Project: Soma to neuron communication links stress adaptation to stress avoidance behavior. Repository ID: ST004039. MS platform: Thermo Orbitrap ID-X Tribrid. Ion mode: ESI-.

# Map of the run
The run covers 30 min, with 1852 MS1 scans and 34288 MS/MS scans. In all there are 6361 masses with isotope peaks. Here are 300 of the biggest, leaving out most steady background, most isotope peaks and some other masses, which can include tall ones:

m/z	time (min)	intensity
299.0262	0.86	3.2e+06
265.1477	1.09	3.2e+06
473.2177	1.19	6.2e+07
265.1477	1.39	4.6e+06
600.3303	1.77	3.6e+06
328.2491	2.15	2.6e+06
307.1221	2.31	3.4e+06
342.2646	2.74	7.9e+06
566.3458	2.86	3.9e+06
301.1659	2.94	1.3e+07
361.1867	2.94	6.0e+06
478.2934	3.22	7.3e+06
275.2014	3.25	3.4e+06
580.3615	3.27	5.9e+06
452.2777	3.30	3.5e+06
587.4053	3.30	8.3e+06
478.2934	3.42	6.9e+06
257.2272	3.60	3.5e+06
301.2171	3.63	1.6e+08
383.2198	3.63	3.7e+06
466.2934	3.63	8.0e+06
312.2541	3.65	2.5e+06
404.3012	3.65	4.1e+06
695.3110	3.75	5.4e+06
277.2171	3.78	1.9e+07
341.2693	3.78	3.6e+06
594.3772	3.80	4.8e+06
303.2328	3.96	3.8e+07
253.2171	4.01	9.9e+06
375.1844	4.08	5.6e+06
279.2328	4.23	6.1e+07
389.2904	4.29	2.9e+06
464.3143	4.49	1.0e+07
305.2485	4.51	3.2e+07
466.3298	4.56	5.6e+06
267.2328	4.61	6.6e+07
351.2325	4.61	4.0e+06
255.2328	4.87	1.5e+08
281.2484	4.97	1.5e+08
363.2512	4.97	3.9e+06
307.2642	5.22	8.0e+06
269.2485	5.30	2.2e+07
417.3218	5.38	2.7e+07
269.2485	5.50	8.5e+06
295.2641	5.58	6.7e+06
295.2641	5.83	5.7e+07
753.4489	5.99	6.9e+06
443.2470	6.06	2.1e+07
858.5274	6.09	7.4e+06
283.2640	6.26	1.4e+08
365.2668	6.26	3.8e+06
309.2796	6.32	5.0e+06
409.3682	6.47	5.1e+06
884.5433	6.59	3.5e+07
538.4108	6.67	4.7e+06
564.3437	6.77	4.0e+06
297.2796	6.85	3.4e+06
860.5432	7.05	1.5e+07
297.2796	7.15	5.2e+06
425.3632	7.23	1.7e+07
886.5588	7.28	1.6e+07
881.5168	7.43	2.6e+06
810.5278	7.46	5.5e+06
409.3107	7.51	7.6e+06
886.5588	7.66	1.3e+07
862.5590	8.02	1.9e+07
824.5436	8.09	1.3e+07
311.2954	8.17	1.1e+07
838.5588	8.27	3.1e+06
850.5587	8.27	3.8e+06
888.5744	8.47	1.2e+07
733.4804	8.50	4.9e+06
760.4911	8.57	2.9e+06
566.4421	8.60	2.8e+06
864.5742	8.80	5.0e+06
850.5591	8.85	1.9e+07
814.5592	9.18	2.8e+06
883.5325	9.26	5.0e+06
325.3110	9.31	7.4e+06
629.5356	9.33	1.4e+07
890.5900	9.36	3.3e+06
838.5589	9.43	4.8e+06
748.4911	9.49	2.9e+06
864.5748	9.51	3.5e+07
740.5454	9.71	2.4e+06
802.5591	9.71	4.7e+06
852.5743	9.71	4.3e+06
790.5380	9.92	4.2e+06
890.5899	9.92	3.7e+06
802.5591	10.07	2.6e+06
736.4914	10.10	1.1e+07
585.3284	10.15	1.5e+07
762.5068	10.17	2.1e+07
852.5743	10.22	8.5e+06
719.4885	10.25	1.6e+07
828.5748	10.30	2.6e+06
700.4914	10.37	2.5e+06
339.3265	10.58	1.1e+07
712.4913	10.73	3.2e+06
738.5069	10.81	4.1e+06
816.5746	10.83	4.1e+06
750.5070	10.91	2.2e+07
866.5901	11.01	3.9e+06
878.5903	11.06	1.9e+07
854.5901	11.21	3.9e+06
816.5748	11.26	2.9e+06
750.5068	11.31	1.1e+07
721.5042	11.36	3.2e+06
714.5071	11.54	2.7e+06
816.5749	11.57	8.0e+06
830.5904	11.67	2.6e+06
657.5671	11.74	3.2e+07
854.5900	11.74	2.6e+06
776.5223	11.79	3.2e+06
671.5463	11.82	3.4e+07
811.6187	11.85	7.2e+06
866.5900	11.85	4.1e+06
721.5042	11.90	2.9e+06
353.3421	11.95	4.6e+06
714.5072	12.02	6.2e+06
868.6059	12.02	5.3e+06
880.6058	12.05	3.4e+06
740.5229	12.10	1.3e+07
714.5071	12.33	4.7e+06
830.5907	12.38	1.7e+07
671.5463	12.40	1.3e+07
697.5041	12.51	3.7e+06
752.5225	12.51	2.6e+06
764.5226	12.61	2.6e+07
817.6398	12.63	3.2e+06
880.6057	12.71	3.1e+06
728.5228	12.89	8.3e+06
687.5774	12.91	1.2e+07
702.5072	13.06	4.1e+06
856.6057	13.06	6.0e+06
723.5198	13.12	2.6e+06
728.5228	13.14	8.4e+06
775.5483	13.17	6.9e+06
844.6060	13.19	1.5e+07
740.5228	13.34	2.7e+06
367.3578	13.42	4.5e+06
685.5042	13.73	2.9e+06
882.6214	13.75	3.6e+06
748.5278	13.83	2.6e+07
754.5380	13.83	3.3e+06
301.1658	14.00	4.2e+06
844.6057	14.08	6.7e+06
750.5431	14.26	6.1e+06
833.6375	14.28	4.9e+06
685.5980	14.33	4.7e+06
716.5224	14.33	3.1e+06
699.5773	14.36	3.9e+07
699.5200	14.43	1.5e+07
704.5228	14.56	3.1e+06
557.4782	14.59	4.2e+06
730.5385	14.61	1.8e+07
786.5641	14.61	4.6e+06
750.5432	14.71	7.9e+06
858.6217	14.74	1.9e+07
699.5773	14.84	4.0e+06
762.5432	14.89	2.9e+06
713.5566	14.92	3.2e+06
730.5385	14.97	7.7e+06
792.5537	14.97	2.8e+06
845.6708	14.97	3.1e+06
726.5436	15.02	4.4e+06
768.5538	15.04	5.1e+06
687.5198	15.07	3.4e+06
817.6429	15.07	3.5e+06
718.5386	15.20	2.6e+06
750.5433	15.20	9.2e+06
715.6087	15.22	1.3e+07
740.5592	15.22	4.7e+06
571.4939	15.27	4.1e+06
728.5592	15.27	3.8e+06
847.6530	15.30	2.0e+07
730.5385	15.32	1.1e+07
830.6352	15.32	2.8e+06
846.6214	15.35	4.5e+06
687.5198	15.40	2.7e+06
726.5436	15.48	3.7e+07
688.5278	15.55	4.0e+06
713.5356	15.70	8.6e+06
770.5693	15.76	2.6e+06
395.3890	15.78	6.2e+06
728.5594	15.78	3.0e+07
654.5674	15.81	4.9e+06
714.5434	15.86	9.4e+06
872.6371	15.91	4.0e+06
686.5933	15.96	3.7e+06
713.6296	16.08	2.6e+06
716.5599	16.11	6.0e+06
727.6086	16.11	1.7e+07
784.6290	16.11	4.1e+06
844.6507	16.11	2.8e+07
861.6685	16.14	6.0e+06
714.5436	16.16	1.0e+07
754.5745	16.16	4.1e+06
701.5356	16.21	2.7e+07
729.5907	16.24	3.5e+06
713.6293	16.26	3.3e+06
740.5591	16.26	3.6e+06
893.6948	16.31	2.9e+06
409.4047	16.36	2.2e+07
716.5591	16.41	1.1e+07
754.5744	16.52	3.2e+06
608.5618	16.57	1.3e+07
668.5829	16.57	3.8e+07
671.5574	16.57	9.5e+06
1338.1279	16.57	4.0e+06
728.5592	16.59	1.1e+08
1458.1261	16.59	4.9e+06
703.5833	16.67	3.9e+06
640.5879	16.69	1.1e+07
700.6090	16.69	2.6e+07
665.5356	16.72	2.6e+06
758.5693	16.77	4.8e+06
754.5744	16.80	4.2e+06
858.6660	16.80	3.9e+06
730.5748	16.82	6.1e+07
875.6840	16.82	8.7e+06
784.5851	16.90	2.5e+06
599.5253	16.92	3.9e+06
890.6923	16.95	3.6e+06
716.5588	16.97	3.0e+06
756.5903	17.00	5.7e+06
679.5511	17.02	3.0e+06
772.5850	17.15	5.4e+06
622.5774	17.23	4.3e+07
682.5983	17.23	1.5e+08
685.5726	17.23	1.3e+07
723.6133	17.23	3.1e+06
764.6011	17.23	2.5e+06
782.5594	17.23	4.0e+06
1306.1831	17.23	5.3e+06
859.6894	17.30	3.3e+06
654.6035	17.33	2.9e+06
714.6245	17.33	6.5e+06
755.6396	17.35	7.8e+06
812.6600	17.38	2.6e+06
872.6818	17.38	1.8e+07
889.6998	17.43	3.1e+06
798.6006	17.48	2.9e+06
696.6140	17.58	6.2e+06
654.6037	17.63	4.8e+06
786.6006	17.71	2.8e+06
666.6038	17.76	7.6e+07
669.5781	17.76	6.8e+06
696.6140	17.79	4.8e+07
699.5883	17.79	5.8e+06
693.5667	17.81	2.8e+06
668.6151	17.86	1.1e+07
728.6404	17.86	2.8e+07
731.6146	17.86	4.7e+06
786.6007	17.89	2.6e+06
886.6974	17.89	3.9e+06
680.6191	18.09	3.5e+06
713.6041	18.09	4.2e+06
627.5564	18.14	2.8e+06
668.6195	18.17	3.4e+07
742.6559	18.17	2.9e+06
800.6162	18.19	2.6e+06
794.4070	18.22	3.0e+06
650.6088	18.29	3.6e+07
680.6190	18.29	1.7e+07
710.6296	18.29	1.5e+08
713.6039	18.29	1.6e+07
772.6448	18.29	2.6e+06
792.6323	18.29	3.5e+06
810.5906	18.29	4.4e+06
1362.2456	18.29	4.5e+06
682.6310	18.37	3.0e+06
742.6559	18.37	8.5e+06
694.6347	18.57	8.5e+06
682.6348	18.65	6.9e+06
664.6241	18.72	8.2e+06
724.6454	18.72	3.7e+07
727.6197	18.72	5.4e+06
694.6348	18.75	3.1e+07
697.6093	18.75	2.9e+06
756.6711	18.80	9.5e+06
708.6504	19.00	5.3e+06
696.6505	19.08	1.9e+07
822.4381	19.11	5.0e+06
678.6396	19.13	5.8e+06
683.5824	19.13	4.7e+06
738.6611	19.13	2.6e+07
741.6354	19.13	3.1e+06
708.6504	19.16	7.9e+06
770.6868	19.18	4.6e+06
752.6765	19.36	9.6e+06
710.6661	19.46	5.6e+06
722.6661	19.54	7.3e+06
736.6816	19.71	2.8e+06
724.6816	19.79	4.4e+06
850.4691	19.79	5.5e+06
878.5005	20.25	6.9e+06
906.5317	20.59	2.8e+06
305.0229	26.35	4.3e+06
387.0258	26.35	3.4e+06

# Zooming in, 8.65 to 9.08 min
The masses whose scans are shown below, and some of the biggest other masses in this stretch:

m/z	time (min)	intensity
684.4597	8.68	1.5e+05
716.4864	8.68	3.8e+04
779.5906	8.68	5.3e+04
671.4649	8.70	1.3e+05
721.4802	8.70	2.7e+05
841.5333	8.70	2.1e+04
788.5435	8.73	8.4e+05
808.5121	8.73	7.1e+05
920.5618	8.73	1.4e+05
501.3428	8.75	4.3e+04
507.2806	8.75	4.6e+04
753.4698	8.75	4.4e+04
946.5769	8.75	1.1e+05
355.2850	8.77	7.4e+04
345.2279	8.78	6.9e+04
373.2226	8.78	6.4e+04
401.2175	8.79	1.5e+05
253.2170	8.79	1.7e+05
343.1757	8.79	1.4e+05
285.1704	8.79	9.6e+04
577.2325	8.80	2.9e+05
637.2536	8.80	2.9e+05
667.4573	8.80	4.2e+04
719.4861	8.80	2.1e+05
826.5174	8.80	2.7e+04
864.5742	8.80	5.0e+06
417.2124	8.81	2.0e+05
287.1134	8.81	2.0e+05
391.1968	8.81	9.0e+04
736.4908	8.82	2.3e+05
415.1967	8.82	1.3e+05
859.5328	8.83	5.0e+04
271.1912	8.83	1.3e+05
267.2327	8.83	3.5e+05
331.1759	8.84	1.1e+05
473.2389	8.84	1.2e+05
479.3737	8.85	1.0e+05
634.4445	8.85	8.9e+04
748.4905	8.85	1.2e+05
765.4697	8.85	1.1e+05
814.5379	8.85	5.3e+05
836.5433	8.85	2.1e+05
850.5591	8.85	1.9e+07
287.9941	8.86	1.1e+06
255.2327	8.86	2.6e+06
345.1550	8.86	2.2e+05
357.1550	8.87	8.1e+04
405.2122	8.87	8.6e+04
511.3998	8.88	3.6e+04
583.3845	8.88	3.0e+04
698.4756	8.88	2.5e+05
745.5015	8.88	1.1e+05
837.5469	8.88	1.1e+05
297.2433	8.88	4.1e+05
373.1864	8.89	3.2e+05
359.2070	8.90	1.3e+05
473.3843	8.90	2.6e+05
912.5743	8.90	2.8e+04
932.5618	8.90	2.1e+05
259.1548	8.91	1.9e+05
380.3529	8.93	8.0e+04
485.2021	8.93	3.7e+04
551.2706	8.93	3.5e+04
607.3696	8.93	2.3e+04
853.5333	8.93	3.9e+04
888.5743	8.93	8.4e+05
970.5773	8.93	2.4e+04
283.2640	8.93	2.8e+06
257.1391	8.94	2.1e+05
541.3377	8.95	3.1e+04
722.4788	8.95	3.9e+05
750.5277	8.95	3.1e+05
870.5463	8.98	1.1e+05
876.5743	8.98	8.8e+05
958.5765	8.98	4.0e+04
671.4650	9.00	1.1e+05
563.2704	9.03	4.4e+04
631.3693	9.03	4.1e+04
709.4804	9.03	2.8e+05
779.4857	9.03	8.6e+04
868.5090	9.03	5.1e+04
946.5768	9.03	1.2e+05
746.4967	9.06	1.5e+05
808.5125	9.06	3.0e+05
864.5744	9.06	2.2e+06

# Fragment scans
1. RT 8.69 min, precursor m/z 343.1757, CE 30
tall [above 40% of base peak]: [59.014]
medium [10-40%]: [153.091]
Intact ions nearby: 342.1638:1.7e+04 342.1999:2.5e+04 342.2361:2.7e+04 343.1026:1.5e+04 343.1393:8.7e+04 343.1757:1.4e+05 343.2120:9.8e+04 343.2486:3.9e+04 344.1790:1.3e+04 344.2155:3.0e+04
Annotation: Composition C17H27O7-; not identified further. This scan alone may not settle the call. The spectrum may be mixed.
Assigned peaks:
59.014 = C2H3O2-
153.091 = C9H13O2- (C8H14O5 lost)

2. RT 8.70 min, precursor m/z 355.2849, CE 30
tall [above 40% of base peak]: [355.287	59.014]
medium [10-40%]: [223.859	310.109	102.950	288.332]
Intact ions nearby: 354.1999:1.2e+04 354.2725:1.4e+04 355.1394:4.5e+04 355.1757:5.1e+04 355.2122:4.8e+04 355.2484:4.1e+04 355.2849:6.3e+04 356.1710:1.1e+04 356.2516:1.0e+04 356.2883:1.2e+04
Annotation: Composition C21H39O4-; not identified further. The spectrum may be mixed.

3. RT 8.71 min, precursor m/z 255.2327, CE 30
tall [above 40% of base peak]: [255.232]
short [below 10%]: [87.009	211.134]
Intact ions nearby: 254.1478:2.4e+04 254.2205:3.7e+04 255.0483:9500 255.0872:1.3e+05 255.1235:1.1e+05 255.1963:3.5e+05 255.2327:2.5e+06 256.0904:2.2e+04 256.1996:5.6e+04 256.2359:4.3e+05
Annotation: Ion formula probably C16H31O2-. This scan alone may not settle the call.

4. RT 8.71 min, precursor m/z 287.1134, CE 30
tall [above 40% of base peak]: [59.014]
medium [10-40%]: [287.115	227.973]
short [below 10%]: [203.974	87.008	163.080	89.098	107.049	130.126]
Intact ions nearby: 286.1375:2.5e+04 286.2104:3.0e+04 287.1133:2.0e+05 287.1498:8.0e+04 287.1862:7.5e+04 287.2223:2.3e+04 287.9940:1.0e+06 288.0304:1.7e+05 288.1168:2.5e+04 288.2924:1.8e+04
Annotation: Ion formula probably C13H19O7-.
Assigned peaks:
59.014 = C2H3O2-
87.008 = C3H3O3-
89.098 = C5H13O- (C8H6O6 lost)
287.115 = C13H19O7- precursor

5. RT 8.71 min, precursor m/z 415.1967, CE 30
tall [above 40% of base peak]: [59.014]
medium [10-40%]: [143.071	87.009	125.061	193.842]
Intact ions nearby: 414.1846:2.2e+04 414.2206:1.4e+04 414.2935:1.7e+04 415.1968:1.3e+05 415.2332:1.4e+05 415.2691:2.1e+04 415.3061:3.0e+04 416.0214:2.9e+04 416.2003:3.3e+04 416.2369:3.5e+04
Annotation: Ion formula probably C20H31O9-. The spectrum may be mixed.
Assigned peaks:
59.014 = C2H3O2-
87.009 = C3H3O3-
125.061 = C7H9O2-
143.071 = C7H11O3-

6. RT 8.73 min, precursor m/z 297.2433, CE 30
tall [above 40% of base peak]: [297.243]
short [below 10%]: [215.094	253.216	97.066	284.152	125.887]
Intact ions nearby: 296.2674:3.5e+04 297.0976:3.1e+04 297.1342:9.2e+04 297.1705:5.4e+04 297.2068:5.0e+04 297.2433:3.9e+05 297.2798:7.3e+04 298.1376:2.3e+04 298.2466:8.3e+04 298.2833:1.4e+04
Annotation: Ion formula probably C18H33O3-.

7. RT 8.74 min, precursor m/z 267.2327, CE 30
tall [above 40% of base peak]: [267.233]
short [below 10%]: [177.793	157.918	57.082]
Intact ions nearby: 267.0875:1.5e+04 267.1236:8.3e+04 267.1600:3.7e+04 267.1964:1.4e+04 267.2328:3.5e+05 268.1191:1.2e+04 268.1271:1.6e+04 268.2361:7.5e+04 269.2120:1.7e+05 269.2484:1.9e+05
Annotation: Composition C17H31O2-; not identified further. This scan alone may not settle the call.

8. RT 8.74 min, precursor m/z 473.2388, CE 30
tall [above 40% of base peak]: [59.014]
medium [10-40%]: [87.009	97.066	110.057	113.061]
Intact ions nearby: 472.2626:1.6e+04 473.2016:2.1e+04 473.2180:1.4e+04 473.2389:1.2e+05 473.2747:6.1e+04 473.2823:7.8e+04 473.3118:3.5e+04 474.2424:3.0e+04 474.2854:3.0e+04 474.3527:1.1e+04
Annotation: Ion formula probably C23H37O10-. The spectrum may be mixed.
Assigned peaks:
59.014 = C2H3O2-
87.009 = C3H3O3-
97.066 = C6H9O-
113.061 = C6H9O2-

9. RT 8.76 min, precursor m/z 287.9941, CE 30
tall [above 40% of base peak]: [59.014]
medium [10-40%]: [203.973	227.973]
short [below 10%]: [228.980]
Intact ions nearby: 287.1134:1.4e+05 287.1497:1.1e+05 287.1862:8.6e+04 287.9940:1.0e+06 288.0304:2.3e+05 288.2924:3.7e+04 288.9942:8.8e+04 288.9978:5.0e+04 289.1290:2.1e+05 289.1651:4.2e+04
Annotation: Neutral losses: C2H4O2 to 227.973. Formula candidates: C8H8N3O5P2-, score 0.67. The first would be C8H9N3O5P2 as [M-H]-. Assuming C8H8N3O5P2-: peaks explained: 227.973 C6H4N3O3P2-, 203.973 C4H4N3O3P2-, 59.014 C2H3O2-.

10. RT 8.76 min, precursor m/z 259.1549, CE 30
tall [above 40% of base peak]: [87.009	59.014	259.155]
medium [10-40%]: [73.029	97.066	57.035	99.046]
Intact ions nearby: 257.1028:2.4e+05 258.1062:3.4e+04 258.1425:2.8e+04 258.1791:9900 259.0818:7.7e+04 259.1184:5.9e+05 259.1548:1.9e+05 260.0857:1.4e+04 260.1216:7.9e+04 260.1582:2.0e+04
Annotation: Composition C13H23O5-; not identified further.
Assigned peaks:
57.035 = C3H5O-
59.014 = C2H3O2-
73.029 = C3H5O2- (C10H18O3 lost)
87.009 = C3H3O3- (C10H20O2 lost)
97.066 = C6H9O- (C7H14O4 lost)
99.046 = C5H7O2- (C8H16O3 lost)
259.155 = C13H23O5- precursor

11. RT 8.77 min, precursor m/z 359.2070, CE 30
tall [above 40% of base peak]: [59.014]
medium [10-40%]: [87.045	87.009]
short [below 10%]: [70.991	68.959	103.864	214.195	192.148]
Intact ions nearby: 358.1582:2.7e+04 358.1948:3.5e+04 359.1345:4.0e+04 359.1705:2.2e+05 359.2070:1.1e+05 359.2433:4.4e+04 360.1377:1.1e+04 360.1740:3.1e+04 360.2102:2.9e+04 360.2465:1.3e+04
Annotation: Composition C18H31O7-; not identified further.
Assigned peaks:
59.014 = C2H3O2-
87.009 = C3H3O3-
87.045 = C4H7O2-

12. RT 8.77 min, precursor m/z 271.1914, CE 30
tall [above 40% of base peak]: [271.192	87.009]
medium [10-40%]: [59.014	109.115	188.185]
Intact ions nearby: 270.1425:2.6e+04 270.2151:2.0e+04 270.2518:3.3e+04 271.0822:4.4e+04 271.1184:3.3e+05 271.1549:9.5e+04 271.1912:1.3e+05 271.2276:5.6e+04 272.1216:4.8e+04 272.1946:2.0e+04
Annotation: Composition C15H27O4-; not identified further.
Assigned peaks:
59.014 = C2H3O2-
87.009 = C3H3O3- (C12H24O lost)
271.192 = C15H27O4- precursor

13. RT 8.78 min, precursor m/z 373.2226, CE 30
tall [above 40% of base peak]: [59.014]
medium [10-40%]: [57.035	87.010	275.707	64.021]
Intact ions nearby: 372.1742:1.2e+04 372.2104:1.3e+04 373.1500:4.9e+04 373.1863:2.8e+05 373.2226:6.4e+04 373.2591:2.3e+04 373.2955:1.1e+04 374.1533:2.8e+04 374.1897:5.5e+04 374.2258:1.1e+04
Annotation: Composition C19H33O7-; not identified further.
Assigned peaks:
57.035 = C3H5O-
59.014 = C2H3O2-
87.010 = C3H3O3-

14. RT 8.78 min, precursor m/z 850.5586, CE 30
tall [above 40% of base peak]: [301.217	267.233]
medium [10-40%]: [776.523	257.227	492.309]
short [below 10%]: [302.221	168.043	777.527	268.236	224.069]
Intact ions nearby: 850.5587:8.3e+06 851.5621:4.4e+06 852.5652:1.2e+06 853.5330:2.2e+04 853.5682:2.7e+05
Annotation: Lipid: PC 17:1_20:5 (C45H78NO8P, [M+CH3COO]-).
Assigned peaks:
168.043 = C4H11NO4P-
224.069 = C7H15NO5P-
257.227 = C19H29-
267.233 = C17H31O2-
301.217 = C20H29O2-
492.309 = C24H47NO7P-
776.523 = C44H75NO8P- (C3H6O2 lost)

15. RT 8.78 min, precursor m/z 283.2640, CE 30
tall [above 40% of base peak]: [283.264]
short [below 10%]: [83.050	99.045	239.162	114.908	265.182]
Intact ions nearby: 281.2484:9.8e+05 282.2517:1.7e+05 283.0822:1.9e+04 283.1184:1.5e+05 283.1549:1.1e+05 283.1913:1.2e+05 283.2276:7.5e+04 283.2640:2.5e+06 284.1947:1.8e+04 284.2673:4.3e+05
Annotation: Composition C18H35O2-; not identified further. May be an in-source fragment.
Assigned peaks:
83.050 = C5H7O-
99.045 = C5H7O2- (C13H28 lost)
283.264 = C18H35O2- precursor

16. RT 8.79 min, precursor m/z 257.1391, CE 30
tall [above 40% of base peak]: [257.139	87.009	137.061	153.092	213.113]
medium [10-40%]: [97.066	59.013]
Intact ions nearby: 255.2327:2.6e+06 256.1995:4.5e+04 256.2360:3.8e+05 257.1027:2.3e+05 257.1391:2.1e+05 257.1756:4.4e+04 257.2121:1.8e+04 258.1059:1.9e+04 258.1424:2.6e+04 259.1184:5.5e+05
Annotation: Composition C13H21O5-; not identified further.
Assigned peaks:
59.013 = C2H3O2- (C11H18O3 lost)
87.009 = C3H3O3- (C10H18O2 lost)
97.066 = C6H9O- (C7H12O4 lost)
137.061 = C8H9O2- (C5H12O3 lost)
153.092 = C9H13O2- (C4H8O3 lost)
213.113 = C11H17O4- (C2H4O lost)
257.139 = C13H21O5- precursor

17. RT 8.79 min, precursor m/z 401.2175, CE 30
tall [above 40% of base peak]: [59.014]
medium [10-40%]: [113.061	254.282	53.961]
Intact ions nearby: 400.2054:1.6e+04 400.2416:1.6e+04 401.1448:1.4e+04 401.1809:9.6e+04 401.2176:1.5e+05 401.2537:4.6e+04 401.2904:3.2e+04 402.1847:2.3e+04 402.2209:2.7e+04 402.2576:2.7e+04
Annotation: Composition C20H33O8-; not identified further.
Assigned peaks:
59.014 = C2H3O2-
113.061 = C6H9O2-

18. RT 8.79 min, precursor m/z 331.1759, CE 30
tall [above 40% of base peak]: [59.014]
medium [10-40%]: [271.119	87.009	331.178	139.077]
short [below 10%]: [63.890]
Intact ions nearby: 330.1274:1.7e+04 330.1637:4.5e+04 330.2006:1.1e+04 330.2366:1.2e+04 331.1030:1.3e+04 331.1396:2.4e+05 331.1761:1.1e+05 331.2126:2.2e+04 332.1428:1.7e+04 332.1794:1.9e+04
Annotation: Composition C16H27O7-; not identified further.
Assigned peaks:
59.014 = C2H3O2-
87.009 = C3H3O3-
139.077 = C8H11O2- (C8H16O5 lost)
271.119 = C13H19O6- (C3H8O lost)
331.178 = C16H27O7- precursor

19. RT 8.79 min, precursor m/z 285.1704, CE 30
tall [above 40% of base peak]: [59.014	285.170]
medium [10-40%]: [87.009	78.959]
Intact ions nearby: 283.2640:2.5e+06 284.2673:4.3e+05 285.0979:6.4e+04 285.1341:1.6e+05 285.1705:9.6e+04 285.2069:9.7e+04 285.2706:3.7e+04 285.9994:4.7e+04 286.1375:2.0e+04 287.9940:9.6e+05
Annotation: Composition C15H25O5-; not identified further.
Assigned peaks:
59.014 = C2H3O2-
87.009 = C3H3O3- (C12H22O2 lost)
285.170 = C15H25O5- precursor

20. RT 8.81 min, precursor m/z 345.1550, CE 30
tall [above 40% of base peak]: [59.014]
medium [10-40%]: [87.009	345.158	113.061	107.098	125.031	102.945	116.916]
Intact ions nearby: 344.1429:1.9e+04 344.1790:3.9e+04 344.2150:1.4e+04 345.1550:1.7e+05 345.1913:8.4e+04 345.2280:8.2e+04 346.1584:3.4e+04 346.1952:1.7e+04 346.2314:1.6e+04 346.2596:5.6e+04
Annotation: Composition C16H25O8-; not identified further.
Assigned peaks:
59.014 = C2H3O2-
87.009 = C3H3O3-
113.061 = C6H9O2-
345.158 = C16H25O8- precursor

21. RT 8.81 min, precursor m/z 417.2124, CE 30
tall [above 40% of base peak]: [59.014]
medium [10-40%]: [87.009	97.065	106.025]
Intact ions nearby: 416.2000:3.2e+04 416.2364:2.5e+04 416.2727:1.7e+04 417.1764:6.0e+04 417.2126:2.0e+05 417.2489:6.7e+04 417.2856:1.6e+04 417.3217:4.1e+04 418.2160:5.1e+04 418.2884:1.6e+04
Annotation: Composition C20H33O9-; not identified further.
Assigned peaks:
59.014 = C2H3O2-
87.009 = C3H3O3-
97.065 = C6H9O-

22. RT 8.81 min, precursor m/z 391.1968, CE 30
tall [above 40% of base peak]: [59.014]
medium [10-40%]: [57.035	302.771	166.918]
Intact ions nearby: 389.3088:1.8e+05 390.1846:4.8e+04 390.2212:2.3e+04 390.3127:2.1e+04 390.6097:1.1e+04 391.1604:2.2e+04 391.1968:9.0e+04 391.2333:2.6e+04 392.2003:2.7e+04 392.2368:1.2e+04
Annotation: Ion formula probably C18H31O9-.
Assigned peaks:
57.035 = C3H5O-
59.014 = C2H3O2-

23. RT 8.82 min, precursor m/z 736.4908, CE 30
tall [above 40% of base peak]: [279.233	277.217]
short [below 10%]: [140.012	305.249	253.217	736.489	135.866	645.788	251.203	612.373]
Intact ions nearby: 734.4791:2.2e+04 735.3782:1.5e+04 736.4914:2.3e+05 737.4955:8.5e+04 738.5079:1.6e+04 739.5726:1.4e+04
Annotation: The fragments point to phosphatidylethanolamine: PE 18:2_18:3, C41H72NO8P, [M-H]-. Chain lengths come from the fragments; sn-positions and double-bond positions are open.
Assigned peaks:
140.012 = C2H7NO4P-
253.217 = C16H29O2-
277.217 = C18H29O2-
279.233 = C18H31O2-
305.249 = C20H33O2-
736.489 = C41H71NO8P- precursor

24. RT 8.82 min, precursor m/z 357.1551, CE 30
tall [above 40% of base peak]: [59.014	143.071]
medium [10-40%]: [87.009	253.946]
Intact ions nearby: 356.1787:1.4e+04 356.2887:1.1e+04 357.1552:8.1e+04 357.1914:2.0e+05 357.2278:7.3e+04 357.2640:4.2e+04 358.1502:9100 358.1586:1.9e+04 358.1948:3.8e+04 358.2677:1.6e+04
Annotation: Composition C17H25O8-; not identified further.
Assigned peaks:
59.014 = C2H3O2-
87.009 = C3H3O3-
143.071 = C7H11O3-

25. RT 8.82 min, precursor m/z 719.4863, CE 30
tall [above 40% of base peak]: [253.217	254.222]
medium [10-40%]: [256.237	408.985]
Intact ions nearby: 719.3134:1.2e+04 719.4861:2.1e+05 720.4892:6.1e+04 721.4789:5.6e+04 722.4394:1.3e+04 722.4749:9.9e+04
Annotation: C38H72O10P-; most likely C38H73O10P as [M-H]-. No structure assigned. Class: Glycerophospholipids.
Assigned peaks:
253.217 = C16H29O2-

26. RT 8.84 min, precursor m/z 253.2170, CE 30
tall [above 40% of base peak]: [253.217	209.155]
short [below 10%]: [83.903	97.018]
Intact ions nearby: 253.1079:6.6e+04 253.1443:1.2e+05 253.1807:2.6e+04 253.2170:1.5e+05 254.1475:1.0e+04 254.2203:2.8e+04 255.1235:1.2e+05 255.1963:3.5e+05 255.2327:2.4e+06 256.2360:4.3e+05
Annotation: Composition C16H29O2-; not identified further. May be an in-source fragment.
Assigned peaks:
209.155 = C13H21O2- (C3H8 lost)
253.217 = C16H29O2- precursor

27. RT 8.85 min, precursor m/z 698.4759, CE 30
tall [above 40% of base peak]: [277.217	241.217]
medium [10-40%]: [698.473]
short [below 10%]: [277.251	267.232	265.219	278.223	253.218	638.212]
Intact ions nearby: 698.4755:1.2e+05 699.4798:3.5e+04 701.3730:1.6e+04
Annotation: C38H69NO8P-; most likely C38H70NO8P as [M-H]-. No structure assigned.
Assigned peaks:
241.217 = C15H29O2-
253.218 = C16H29O2-
267.232 = C17H31O2-
277.217 = C18H29O2-
698.473 = C38H69NO8P- precursor

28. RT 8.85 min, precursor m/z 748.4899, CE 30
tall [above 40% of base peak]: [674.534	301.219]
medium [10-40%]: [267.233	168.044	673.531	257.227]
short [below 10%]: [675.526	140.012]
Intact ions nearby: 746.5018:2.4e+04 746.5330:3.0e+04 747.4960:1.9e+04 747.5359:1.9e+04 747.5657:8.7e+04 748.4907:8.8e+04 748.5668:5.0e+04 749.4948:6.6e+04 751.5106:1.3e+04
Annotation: The fragments point to phosphatidylethanolamine: PE 17:1_20:5, C42H72NO8P, [M-H]-.
Assigned peaks:
140.012 = C2H7NO4P-
168.044 = C4H11NO4P-
257.227 = C19H29-
267.233 = C17H31O2-

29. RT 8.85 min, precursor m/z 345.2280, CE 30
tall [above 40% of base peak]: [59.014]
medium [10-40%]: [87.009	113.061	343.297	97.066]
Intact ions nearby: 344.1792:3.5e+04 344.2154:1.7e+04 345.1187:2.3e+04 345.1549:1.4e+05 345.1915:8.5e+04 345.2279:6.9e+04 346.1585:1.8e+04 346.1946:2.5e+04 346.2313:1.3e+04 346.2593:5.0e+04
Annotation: Composition C18H33O6-; not identified further.
Assigned peaks:
59.014 = C2H3O2-
87.009 = C3H3O3-
97.066 = C6H9O-
113.061 = C6H9O2-

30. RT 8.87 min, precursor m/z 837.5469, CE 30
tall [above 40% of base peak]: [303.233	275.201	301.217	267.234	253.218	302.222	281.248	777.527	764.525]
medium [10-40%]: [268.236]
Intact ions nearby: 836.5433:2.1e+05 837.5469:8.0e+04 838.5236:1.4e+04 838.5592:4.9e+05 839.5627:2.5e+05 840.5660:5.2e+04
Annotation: Ion formula probably C46H79NO10P-. Class: Glycerophospholipids. The selected precursor is its M+1 isotope peak.

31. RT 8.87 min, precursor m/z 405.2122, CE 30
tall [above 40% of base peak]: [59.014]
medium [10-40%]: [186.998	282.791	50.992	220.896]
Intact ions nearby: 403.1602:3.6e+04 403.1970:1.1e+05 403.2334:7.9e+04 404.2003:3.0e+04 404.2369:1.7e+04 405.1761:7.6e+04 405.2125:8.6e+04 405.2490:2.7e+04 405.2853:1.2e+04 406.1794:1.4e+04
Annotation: Ion formula probably C19H33O9-. The spectrum may be mixed.
Assigned peaks:
59.014 = C2H3O2-

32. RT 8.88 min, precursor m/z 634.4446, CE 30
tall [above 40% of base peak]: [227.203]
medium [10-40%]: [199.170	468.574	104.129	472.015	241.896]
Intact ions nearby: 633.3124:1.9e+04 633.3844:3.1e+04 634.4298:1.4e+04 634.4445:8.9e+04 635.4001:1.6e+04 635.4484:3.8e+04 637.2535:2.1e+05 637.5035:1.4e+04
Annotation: Tentatively the lipid PE 28:0 (C33H66NO8P, [M-H]-).
Assigned peaks:
199.170 = C12H23O2-
227.203 = C14H27O2-

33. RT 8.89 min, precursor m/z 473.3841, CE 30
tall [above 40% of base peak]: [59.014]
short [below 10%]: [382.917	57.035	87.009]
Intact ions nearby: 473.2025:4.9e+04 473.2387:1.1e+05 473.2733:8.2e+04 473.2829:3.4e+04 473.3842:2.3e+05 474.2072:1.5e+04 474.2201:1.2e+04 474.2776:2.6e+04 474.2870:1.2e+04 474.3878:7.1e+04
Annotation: Ion formula probably C27H53O6-. The spectrum may be mixed.
Assigned peaks:
57.035 = C3H5O-
59.014 = C2H3O2-
87.009 = C3H3O3-

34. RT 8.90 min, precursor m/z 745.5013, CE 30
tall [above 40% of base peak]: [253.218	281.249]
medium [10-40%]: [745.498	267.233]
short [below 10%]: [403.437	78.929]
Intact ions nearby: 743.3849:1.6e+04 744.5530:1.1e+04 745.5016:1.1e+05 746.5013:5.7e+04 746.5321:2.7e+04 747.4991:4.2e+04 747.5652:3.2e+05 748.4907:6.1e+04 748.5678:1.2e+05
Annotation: C40H74O10P-; most likely C40H75O10P as [M-H]-. No structure assigned.
Assigned peaks:
253.218 = C16H29O2-
267.233 = C17H31O2-
281.249 = C18H33O2-
745.498 = C40H74O10P- precursor

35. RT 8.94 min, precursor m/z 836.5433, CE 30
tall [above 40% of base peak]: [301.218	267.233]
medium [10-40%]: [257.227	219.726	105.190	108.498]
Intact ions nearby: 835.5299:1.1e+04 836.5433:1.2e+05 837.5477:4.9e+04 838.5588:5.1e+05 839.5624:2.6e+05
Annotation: Ion formula probably C46H79NO10P-.
Assigned peaks:
257.227 = C19H29-
267.233 = C17H31O2-
301.218 = C20H29O2-

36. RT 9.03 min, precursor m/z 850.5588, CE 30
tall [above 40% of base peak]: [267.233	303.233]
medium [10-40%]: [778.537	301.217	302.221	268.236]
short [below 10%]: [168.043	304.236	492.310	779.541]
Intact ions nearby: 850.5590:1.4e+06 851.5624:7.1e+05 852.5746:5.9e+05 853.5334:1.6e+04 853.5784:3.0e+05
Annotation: Ion formula probably C47H81NO10P-.
Assigned peaks:
168.043 = C4H11NO4P-
267.233 = C17H31O2-
301.217 = C20H29O2-
303.233 = C20H31O2-
492.310 = C24H47NO7P-
778.537 = C44H77NO8P- (C3H4O2 lost)

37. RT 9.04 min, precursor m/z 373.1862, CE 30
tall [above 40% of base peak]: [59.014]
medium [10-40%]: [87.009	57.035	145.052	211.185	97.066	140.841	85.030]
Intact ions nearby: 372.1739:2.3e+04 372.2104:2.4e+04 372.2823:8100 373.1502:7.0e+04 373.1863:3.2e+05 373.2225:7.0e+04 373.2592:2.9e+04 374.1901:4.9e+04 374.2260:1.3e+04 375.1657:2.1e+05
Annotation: Composition C18H29O8-; not identified further.
Assigned peaks:
57.035 = C3H5O-
59.014 = C2H3O2-
85.030 = C4H5O2-
87.009 = C3H3O3-
97.066 = C6H9O-

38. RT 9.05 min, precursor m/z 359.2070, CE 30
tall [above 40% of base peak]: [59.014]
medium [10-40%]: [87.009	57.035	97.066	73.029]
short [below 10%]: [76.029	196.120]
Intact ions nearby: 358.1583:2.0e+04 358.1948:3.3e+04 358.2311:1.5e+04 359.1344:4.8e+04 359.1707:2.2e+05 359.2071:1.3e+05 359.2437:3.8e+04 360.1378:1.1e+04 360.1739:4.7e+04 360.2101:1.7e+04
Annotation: Composition C18H31O7-; not identified further.
Assigned peaks:
57.035 = C3H5O-
59.014 = C2H3O2-
73.029 = C3H5O2-
87.009 = C3H3O3-
97.066 = C6H9O-

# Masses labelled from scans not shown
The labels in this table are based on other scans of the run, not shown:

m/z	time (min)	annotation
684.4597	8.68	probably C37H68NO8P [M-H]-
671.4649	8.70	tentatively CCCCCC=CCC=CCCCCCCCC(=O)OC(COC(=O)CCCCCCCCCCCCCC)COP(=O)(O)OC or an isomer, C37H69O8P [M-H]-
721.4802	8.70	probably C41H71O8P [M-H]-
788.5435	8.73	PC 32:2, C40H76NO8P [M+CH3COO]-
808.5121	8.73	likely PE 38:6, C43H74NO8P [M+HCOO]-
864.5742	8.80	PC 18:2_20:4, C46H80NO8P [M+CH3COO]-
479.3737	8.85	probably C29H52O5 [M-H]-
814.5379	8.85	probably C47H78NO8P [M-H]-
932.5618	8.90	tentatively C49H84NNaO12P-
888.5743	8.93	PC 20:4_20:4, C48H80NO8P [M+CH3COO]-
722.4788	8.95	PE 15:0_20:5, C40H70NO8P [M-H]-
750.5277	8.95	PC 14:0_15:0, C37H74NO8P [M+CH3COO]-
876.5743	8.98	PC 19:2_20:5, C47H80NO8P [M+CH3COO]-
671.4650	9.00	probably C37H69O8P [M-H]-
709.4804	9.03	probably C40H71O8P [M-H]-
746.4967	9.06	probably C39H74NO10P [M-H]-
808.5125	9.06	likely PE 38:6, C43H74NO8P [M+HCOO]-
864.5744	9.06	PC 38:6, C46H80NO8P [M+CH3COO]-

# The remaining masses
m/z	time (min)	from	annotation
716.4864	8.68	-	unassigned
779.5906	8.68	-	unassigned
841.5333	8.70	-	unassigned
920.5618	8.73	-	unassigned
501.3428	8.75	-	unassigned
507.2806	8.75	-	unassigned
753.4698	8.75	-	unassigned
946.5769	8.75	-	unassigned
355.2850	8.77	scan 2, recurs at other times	probably C21H39O4- (the spectrum may be mixed) (perhaps background, or a peak's tail)
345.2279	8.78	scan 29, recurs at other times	C18H33O6- (perhaps background, or a peak's tail)
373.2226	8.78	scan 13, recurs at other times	C19H33O7- (perhaps background, or a peak's tail)
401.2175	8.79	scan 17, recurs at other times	C20H33O8- (perhaps background, or a peak's tail)
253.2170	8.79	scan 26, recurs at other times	C16H29O2- (perhaps background, or a peak's tail)
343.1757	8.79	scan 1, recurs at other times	probably C17H27O7- (the spectrum may be mixed) (perhaps background, or a peak's tail)
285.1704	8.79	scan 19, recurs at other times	C15H25O5- (perhaps background, or a peak's tail)
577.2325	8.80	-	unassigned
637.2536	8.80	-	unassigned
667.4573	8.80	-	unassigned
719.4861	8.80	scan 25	probably C38H73O10P [M-H]-
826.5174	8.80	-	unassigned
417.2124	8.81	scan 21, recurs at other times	C20H33O9- (perhaps background, or a peak's tail)
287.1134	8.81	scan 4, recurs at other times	tentatively C13H19O7- (perhaps background, or a peak's tail)
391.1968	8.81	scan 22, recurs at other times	tentatively C18H31O9- (perhaps background, or a peak's tail)
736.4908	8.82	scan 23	PE 18:2_18:3, C41H72NO8P [M-H]-
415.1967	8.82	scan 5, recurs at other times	tentatively C20H31O9- (the spectrum may be mixed) (perhaps background, or a peak's tail)
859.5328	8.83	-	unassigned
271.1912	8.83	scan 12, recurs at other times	C15H27O4- (perhaps background, or a peak's tail)
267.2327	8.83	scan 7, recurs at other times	probably C17H31O2- (perhaps background, or a peak's tail)
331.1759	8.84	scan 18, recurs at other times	C16H27O7- (perhaps background, or a peak's tail)
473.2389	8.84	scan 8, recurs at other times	tentatively C23H37O10- (the spectrum may be mixed) (perhaps background, or a peak's tail)
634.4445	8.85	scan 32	tentatively PE 28:0, C33H66NO8P [M-H]-
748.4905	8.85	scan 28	PE 17:1_20:5, C42H72NO8P [M-H]-
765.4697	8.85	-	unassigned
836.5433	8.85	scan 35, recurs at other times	tentatively C46H79NO10P- (perhaps background, or a peak's tail)
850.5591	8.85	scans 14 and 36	PC 17:1_20:5, C45H78NO8P [M+CH3COO]-
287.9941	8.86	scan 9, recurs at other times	unassigned (perhaps background, or a peak's tail)
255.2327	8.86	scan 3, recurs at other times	tentatively C16H31O2- (perhaps background, or a peak's tail)
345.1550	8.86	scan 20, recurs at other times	C16H25O8- (perhaps background, or a peak's tail)
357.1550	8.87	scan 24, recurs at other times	C17H25O8- (perhaps background, or a peak's tail)
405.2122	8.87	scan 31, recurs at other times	tentatively C19H33O9- (the spectrum may be mixed) (perhaps background, or a peak's tail)
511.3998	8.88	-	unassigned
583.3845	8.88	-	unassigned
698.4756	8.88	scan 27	probably C38H70NO8P [M-H]-
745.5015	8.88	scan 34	probably C40H75O10P [M-H]-
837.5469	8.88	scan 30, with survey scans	probably an isotope peak of 836.5433
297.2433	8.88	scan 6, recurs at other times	tentatively C18H33O3- (perhaps background, or a peak's tail)
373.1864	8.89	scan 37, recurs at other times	C18H29O8- (perhaps background, or a peak's tail)
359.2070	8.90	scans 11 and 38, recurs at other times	C18H31O7- (perhaps background, or a peak's tail)
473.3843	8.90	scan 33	tentatively C27H53O6- (the spectrum may be mixed)
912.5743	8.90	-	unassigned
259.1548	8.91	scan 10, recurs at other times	C13H23O5- (perhaps background, or a peak's tail)
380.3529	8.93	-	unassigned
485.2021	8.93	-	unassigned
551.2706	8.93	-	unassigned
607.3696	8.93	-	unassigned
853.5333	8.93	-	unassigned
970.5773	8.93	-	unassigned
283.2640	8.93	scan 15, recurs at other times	C18H35O2- (perhaps background, or a peak's tail)
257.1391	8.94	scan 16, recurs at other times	C13H21O5- (perhaps background, or a peak's tail)
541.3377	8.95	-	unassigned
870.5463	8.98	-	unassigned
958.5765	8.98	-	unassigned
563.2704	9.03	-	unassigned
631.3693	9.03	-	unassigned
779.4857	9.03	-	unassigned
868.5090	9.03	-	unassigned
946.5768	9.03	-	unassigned